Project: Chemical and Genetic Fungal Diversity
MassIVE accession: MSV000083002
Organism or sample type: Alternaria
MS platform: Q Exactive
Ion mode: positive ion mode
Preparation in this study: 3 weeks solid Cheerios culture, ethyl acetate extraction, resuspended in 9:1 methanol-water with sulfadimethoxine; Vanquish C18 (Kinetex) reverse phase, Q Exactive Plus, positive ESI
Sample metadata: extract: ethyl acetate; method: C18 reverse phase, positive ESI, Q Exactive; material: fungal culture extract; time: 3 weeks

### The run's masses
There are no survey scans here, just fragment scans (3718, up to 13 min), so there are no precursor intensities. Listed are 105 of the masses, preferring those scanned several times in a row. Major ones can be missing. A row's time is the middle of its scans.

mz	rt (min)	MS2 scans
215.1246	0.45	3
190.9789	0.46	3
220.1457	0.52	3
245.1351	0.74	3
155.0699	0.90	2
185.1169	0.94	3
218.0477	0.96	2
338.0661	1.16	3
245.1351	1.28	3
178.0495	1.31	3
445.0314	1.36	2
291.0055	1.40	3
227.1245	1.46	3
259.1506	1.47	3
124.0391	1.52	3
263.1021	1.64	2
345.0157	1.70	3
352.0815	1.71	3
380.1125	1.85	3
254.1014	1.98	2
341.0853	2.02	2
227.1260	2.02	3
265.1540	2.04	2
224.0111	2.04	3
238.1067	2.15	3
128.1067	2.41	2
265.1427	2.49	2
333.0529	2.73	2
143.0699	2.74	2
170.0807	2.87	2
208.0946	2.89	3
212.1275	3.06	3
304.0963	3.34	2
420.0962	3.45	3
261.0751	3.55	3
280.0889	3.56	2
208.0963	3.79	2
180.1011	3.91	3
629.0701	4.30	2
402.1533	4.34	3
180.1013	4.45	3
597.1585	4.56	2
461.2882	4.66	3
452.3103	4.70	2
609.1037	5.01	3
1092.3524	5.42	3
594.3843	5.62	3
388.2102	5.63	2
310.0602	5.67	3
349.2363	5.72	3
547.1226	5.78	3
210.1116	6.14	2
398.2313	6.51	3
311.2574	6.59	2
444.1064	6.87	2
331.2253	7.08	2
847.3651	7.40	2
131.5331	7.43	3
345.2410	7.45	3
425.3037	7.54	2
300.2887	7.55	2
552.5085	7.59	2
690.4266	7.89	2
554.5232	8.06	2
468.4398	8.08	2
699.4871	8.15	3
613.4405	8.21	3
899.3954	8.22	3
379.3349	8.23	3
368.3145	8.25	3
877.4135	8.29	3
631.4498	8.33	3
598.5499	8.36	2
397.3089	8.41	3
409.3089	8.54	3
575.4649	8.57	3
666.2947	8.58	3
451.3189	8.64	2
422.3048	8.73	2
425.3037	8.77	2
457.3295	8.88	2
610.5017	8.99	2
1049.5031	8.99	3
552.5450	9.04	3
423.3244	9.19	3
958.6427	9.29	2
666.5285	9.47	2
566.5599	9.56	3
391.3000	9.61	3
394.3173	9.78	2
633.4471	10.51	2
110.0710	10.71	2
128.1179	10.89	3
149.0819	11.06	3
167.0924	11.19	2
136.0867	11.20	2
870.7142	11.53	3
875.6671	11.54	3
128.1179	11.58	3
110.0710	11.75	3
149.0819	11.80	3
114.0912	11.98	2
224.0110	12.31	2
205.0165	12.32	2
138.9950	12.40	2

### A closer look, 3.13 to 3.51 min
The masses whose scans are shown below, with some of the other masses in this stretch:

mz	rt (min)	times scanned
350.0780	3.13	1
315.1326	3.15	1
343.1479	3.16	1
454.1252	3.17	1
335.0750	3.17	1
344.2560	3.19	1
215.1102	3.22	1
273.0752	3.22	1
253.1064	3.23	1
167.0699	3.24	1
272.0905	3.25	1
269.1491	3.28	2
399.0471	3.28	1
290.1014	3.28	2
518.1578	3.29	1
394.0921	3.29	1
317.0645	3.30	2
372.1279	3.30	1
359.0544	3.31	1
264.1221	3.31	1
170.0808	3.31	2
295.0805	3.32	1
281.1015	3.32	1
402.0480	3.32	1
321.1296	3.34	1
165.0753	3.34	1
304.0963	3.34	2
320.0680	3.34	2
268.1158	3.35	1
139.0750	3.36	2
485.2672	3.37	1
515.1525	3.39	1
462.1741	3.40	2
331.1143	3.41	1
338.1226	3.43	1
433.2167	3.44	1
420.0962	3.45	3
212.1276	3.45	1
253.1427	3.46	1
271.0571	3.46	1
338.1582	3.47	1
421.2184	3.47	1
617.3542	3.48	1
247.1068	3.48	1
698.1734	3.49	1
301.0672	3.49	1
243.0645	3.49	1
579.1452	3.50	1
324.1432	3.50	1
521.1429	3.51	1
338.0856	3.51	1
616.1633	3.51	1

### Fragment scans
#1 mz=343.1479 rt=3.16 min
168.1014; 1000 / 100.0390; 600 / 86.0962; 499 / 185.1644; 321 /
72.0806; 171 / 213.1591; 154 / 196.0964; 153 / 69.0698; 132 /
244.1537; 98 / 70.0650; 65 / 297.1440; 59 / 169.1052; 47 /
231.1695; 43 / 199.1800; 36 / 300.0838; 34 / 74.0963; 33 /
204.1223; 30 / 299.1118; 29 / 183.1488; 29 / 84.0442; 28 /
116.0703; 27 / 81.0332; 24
Candidate ion formulas, none certain: C15H23N2O7+, score 0.77. The first would be C15H22N2O7 as [M+H]+. If C15H23N2O7+: fragment formulas: 297.1440 C14H21N2O5+, 244.1537 C12H22NO4+, 213.1591 C11H21N2O2+, 196.0964 C10H14NO3+, 168.1014 C9H14NO2+, 100.0390 C4H6NO2+, 86.0962 C5H12N+, 72.0806 C4H10N+, 70.0650 C4H8N+, 69.0698 C5H9+. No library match.

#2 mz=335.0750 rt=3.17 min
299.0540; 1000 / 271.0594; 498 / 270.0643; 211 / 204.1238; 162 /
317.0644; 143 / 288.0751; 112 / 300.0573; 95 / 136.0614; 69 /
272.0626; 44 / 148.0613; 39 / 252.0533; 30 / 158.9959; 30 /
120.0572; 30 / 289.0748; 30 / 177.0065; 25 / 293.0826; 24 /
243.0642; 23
Likely formula C16H14O8 ([M+H]+, ion C16H15O8+).
Fragment ions: 317.0644: C16H13O7+ (H2O lost) | 299.0540: C16H11O6+ (2 H2O lost) | 271.0594: C15H11O5+ (CH2O2 + H2O lost)

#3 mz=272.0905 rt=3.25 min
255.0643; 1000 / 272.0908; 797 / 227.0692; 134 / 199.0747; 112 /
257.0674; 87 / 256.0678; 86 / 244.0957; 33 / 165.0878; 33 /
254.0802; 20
Composition C15H14NO4+; not identified further.
Fragment ions: 272.0908: C15H14NO4+ (precursor) | 255.0643: C15H11O4+ (NH3 lost) | 227.0692: C14H11O3+ (CH3NO lost) | 199.0747: C13H11O2+ (C2H3NO2 lost)

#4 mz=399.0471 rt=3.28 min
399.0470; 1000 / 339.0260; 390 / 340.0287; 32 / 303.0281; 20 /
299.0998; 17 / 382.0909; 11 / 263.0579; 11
Likely formula C15H18Cl2N2O5 ([M+Na]+, ion C15H18Cl2N2NaO5+). Another ion of the same compound would help confirm this.
Fragment ions: 399.0470: C15H18Cl2N2NaO5+ (precursor) | 339.0260: C13H14Cl2N2NaO3+ (C2H4O2 lost) | 303.0281: C12H13Cl2N2O3+ (C3H5NaO2 lost) | 299.0998: C14H16N2NaO4+ (CH2Cl2O lost)

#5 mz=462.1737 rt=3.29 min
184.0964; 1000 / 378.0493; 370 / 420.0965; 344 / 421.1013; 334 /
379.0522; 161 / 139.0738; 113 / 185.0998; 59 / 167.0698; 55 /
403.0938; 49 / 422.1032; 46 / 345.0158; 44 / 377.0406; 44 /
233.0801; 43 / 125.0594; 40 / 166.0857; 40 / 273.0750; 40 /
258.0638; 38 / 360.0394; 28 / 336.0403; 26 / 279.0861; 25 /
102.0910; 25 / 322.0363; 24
Best ion formula, uncertain: C23H28NO9+. This scan alone may not settle the call. Much of the strong signal is not assigned to this ion.

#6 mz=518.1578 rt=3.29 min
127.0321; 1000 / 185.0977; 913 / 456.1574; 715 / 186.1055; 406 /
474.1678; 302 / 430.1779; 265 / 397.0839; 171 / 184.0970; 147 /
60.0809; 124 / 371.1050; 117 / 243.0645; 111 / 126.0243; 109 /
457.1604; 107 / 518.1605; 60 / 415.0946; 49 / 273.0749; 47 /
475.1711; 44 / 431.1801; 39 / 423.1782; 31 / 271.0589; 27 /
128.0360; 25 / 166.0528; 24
Losses from the precursor: CO2 to 474.1678. Low-mass fragments fit 60.0809 C3H10N+. Candidate ion formulas, none certain: C24H28N3O8S+, score 0.38. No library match.

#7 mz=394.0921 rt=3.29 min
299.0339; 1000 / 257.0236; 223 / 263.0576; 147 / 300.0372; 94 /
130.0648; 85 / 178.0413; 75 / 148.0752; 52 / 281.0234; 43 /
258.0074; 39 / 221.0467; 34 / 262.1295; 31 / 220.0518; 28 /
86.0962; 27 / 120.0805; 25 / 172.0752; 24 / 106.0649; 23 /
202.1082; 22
Appears at about the same time as scan 4, and together they fit one molecule, C15H18Cl2N2O5, as [M+Na]+ there and [M+NH4]+ here. So this ion is probably C15H22Cl2N3O5+.
Ranked candidates for C15H18Cl2N2O5 [M+NH4]+: CC(=O)Nc1ccc(C(O)C(COC(C)=O)NC(=O)C(Cl)Cl)cc1 (in silico), p=0.20 | not listed, p=0.80
Fragment ions: 299.0339: C13H13Cl2N2O2+ | 281.0234: C13H11Cl2N2O+ | 263.0576: C13H12ClN2O2+ | 257.0236: C11H11Cl2N2O+ | 178.0413: C10H9ClN+ | 148.0752: C9H10NO+ | 130.0648: C9H8N+

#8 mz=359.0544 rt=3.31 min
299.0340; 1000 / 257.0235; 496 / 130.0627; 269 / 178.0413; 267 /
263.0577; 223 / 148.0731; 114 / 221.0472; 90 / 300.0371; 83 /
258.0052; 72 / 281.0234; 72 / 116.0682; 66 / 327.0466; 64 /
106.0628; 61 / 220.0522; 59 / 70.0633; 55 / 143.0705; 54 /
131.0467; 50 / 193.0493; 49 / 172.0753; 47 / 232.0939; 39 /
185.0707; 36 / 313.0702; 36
Likely formula C15H16Cl2N2O4 ([M+H]+, ion C15H17Cl2N2O4+).
Fragment ions: 299.0340: C13H13Cl2N2O2+ (C2H4O2 lost) | 281.0234: C13H11Cl2N2O+ (C2H6O3 lost) | 263.0577: C13H12ClN2O2+ (C2H5ClO2 lost) | 257.0235: C11H11Cl2N2O+ | 221.0472: C11H10ClN2O+ | 220.0522: C12H11ClNO+ | 193.0493: C10H9O4+ | 178.0413: C10H9ClN+ | 172.0753: C11H10NO+ | 143.0705: C7H11O3+

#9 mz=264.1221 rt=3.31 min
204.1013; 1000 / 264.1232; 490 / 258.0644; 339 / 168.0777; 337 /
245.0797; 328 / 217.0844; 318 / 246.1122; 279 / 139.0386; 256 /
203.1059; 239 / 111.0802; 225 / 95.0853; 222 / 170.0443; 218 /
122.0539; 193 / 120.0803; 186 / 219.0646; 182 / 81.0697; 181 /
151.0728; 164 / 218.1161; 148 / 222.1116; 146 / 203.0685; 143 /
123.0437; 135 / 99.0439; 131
Likely formula C14H17NO4 ([M+H]+, ion C14H18NO4+).
Fragment ions: 264.1232: C14H18NO4+ (precursor) | 246.1122: C14H16NO3+ (H2O lost) | 222.1116: C12H16NO3+ (C2H2O lost) | 219.0646: C12H11O4+ (C2H7N lost) | 218.1161: C13H16NO2+ (CH2O2 lost) | 217.0844: C13H13O3+ (CH5NO lost) | 204.1013: C12H14NO2+ (C2H4O2 lost) | 203.1059: C13H15O2+ (CH3NO2 lost) | 170.0443: C7H8NO4+ (C7H10 lost) | 168.0777: C9H12O3+• | 139.0386: C7H7O3+ | 123.0437: C7H7O2+ | 120.0803: C8H10N+ | 111.0802: C7H11O+ | 99.0439: C5H7O2+ | 95.0853: C7H11+ | 81.0697: C6H9+

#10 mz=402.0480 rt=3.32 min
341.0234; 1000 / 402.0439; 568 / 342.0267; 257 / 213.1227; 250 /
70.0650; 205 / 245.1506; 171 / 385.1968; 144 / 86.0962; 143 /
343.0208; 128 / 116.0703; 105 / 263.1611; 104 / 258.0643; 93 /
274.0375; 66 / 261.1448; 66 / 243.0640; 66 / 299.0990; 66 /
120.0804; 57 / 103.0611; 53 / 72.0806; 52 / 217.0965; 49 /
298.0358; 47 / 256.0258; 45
Low-mass fragments fit 120.0804 C8H10N+, 116.0703 C5H10NO2+, 86.0962 C5H12N+, 72.0806 C4H10N+, 70.0650 C4H8N+. Formula: undetermined. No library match.

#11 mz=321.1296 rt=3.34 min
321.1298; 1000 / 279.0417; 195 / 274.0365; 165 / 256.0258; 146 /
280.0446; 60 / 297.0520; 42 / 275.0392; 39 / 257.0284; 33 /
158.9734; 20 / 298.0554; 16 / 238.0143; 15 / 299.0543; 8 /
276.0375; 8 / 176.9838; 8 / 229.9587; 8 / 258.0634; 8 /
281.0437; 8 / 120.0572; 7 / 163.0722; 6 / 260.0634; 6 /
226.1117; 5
Composition C15H22NaO6+; not identified further. Another ion of the same compound would help confirm this.

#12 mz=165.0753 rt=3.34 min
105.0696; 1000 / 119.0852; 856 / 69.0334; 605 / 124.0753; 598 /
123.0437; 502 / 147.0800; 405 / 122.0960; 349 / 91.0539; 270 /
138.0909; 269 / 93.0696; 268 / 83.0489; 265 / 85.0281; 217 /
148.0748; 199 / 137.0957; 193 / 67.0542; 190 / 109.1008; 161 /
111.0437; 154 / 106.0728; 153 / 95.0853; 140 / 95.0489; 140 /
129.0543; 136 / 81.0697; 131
Likely formula C6H12O5 ([M+H]+, ion C6H13O5+). Much of the strong signal is not assigned to this ion.

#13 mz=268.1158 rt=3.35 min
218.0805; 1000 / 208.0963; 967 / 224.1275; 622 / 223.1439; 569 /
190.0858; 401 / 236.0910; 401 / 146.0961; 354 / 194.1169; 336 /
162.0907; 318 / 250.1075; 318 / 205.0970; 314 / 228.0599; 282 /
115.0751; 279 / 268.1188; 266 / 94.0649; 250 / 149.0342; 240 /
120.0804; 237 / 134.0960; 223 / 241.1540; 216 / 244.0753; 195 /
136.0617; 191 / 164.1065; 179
Losses from the precursor: C2H2O3 to 194.1169. Low-mass fragments fit 164.1065 C10H14NO+, 146.0961 C10H12N+, 136.0617 C5H6N5+, 134.0960 C9H12N+, 120.0804 C8H10N+, 115.0751 C6H11O2+, 94.0649 C6H8N+. Formula: undetermined. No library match.

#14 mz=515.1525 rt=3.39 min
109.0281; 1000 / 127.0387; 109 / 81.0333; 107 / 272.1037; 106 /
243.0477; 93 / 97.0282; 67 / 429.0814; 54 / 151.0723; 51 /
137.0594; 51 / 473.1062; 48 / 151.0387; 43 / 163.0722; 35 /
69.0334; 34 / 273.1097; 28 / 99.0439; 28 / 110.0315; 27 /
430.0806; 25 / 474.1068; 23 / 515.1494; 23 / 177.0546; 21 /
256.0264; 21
Low-mass fragments fit 137.0594 C8H9O2+, 127.0387 C6H7O3+, 109.0281 C6H5O2+, 97.0282 C5H5O2+, 81.0333 C5H5O+. Formula: undetermined. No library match.

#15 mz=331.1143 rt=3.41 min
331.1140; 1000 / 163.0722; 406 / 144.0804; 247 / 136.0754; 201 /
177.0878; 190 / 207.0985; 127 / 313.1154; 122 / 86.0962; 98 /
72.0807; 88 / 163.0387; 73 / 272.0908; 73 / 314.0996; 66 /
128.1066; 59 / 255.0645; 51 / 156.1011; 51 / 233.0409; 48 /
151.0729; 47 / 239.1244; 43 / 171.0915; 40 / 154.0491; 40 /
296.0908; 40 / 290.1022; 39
Low-mass fragments fit 156.1011 C8H14NO2+, 154.0491 C7H8NO3+, 144.0804 C10H10N+, 136.0754 C8H10NO+, 128.1066 C7H14NO+, 86.0962 C5H12N+, 72.0807 C4H10N+. Formula: undetermined. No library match.

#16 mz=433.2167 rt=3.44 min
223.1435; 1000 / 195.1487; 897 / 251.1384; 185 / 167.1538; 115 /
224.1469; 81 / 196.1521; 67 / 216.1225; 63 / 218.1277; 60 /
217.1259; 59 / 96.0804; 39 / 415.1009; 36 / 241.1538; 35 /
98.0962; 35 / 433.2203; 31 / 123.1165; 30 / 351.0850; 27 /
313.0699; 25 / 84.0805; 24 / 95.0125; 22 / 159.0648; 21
Low-mass fragments fit 167.1538 C10H19N2+. Candidate ion formulas, none certain: C19H33N2O9+, score 0.38. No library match.

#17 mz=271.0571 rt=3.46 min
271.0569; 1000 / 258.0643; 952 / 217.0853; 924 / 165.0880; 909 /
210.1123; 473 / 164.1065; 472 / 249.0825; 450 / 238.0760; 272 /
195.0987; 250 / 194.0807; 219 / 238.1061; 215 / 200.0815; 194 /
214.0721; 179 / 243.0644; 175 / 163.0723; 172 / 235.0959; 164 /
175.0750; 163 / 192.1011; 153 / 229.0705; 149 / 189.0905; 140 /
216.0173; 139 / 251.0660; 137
Formula: undetermined. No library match.

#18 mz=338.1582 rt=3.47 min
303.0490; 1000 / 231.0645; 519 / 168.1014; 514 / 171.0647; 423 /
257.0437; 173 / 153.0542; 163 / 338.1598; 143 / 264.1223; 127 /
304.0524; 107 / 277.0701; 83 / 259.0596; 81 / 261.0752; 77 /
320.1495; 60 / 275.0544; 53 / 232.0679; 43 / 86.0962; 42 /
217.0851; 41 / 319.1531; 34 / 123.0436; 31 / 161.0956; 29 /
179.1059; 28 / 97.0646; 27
Low-mass fragments fit 171.0647 C8H11O4+, 153.0542 C8H9O3+. Formula: undetermined. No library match.

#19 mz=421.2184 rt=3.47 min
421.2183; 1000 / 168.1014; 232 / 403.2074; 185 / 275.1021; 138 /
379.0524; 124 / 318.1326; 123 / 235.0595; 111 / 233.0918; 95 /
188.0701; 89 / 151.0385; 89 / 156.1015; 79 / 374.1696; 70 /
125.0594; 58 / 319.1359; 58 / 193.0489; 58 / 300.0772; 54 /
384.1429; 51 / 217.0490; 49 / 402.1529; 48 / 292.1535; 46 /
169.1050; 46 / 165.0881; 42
Losses from the precursor: H2O to 403.2074. Low-mass fragments fit 156.1015 C8H14NO2+, 125.0594 C7H9O2+. Formula: undetermined. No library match.

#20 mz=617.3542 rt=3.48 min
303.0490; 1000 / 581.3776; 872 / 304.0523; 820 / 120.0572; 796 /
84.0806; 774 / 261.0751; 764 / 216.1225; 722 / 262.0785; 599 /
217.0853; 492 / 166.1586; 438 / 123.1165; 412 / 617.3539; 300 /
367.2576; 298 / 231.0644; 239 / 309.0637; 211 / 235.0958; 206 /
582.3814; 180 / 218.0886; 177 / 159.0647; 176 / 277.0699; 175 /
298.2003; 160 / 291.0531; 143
Losses from the precursor: HCl to 581.3776. Low-mass fragments fit 166.1586 C11H20N+, 159.0647 C7H11O4+, 123.1165 C9H15+, 84.0806 C5H10N+. Formula: undetermined. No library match.

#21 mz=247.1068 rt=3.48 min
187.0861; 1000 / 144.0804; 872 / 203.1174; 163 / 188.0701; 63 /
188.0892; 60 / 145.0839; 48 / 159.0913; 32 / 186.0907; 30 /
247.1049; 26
Likely formula C13H14N2O3 ([M+H]+, ion C13H15N2O3+).
Fragment ions: 247.1049: C13H15N2O3+ (precursor) | 203.1174: C12H15N2O+ (CO2 lost) | 188.0701: C11H10NO2+ (C2H5NO lost) | 187.0861: C11H11N2O+ (C2H4O2 lost) | 144.0804: C10H10N+

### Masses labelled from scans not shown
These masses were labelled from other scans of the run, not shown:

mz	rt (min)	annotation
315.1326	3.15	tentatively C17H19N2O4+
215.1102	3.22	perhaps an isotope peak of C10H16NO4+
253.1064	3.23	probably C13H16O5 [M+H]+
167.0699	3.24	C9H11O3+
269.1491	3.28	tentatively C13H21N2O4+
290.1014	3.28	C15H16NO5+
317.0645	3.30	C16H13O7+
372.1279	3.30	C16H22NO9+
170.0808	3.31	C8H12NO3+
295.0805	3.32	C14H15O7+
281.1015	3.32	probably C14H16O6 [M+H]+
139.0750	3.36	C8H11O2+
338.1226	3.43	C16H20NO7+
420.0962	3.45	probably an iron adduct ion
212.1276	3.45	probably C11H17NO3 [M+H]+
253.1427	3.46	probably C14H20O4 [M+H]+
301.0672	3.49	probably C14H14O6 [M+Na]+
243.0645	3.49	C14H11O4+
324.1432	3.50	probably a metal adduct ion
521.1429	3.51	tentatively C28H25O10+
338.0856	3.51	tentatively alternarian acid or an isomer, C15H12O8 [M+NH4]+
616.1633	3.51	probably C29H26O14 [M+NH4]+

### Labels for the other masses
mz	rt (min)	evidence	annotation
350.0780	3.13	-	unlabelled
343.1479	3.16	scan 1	unlabelled
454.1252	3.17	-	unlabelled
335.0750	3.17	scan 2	probably C16H14O8 [M+H]+
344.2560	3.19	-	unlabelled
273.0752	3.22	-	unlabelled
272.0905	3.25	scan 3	C15H14NO4+
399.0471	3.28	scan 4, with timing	probably [M+Na]+ of the molecule that gives 394.0921 (C15H18Cl2N2O5)
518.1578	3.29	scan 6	unlabelled
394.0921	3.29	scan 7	probably C15H18Cl2N2O5 [M+NH4]+
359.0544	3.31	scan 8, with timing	probably [M+H-H2O]+ of the molecule that gives 394.0921 (C15H18Cl2N2O5)
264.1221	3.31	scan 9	probably C14H17NO4 [M+H]+
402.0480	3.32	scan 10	unlabelled
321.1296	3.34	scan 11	probably C15H22NaO6+
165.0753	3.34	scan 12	probably C6H12O5 [M+H]+ (the spectrum may be mixed)
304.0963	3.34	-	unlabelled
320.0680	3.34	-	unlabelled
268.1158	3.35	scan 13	unlabelled
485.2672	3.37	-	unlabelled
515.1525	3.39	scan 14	unlabelled
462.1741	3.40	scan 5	tentatively C23H28NO9+ (the spectrum may be mixed)
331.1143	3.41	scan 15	unlabelled
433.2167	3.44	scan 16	unlabelled
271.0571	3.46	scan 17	unlabelled
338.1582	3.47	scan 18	unlabelled
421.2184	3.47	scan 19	unlabelled
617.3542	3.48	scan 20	unlabelled
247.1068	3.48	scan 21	probably C13H14N2O3 [M+H]+
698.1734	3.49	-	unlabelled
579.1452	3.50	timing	probably [2M+Na]+ of the molecule that gives 301.0672 (C14H14O6)

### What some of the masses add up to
- At 3.29 min, 3 masses probably come from one molecule, C15H18Cl2N2O5: 394.0921 [M+NH4]+, 399.0471 [M+Na]+ and 359.0544 [M+H-H2O]+.
- At 3.49 min, 2 masses probably come from one molecule, C14H14O6: 301.0672 [M+Na]+ and 579.1452 [2M+Na]+.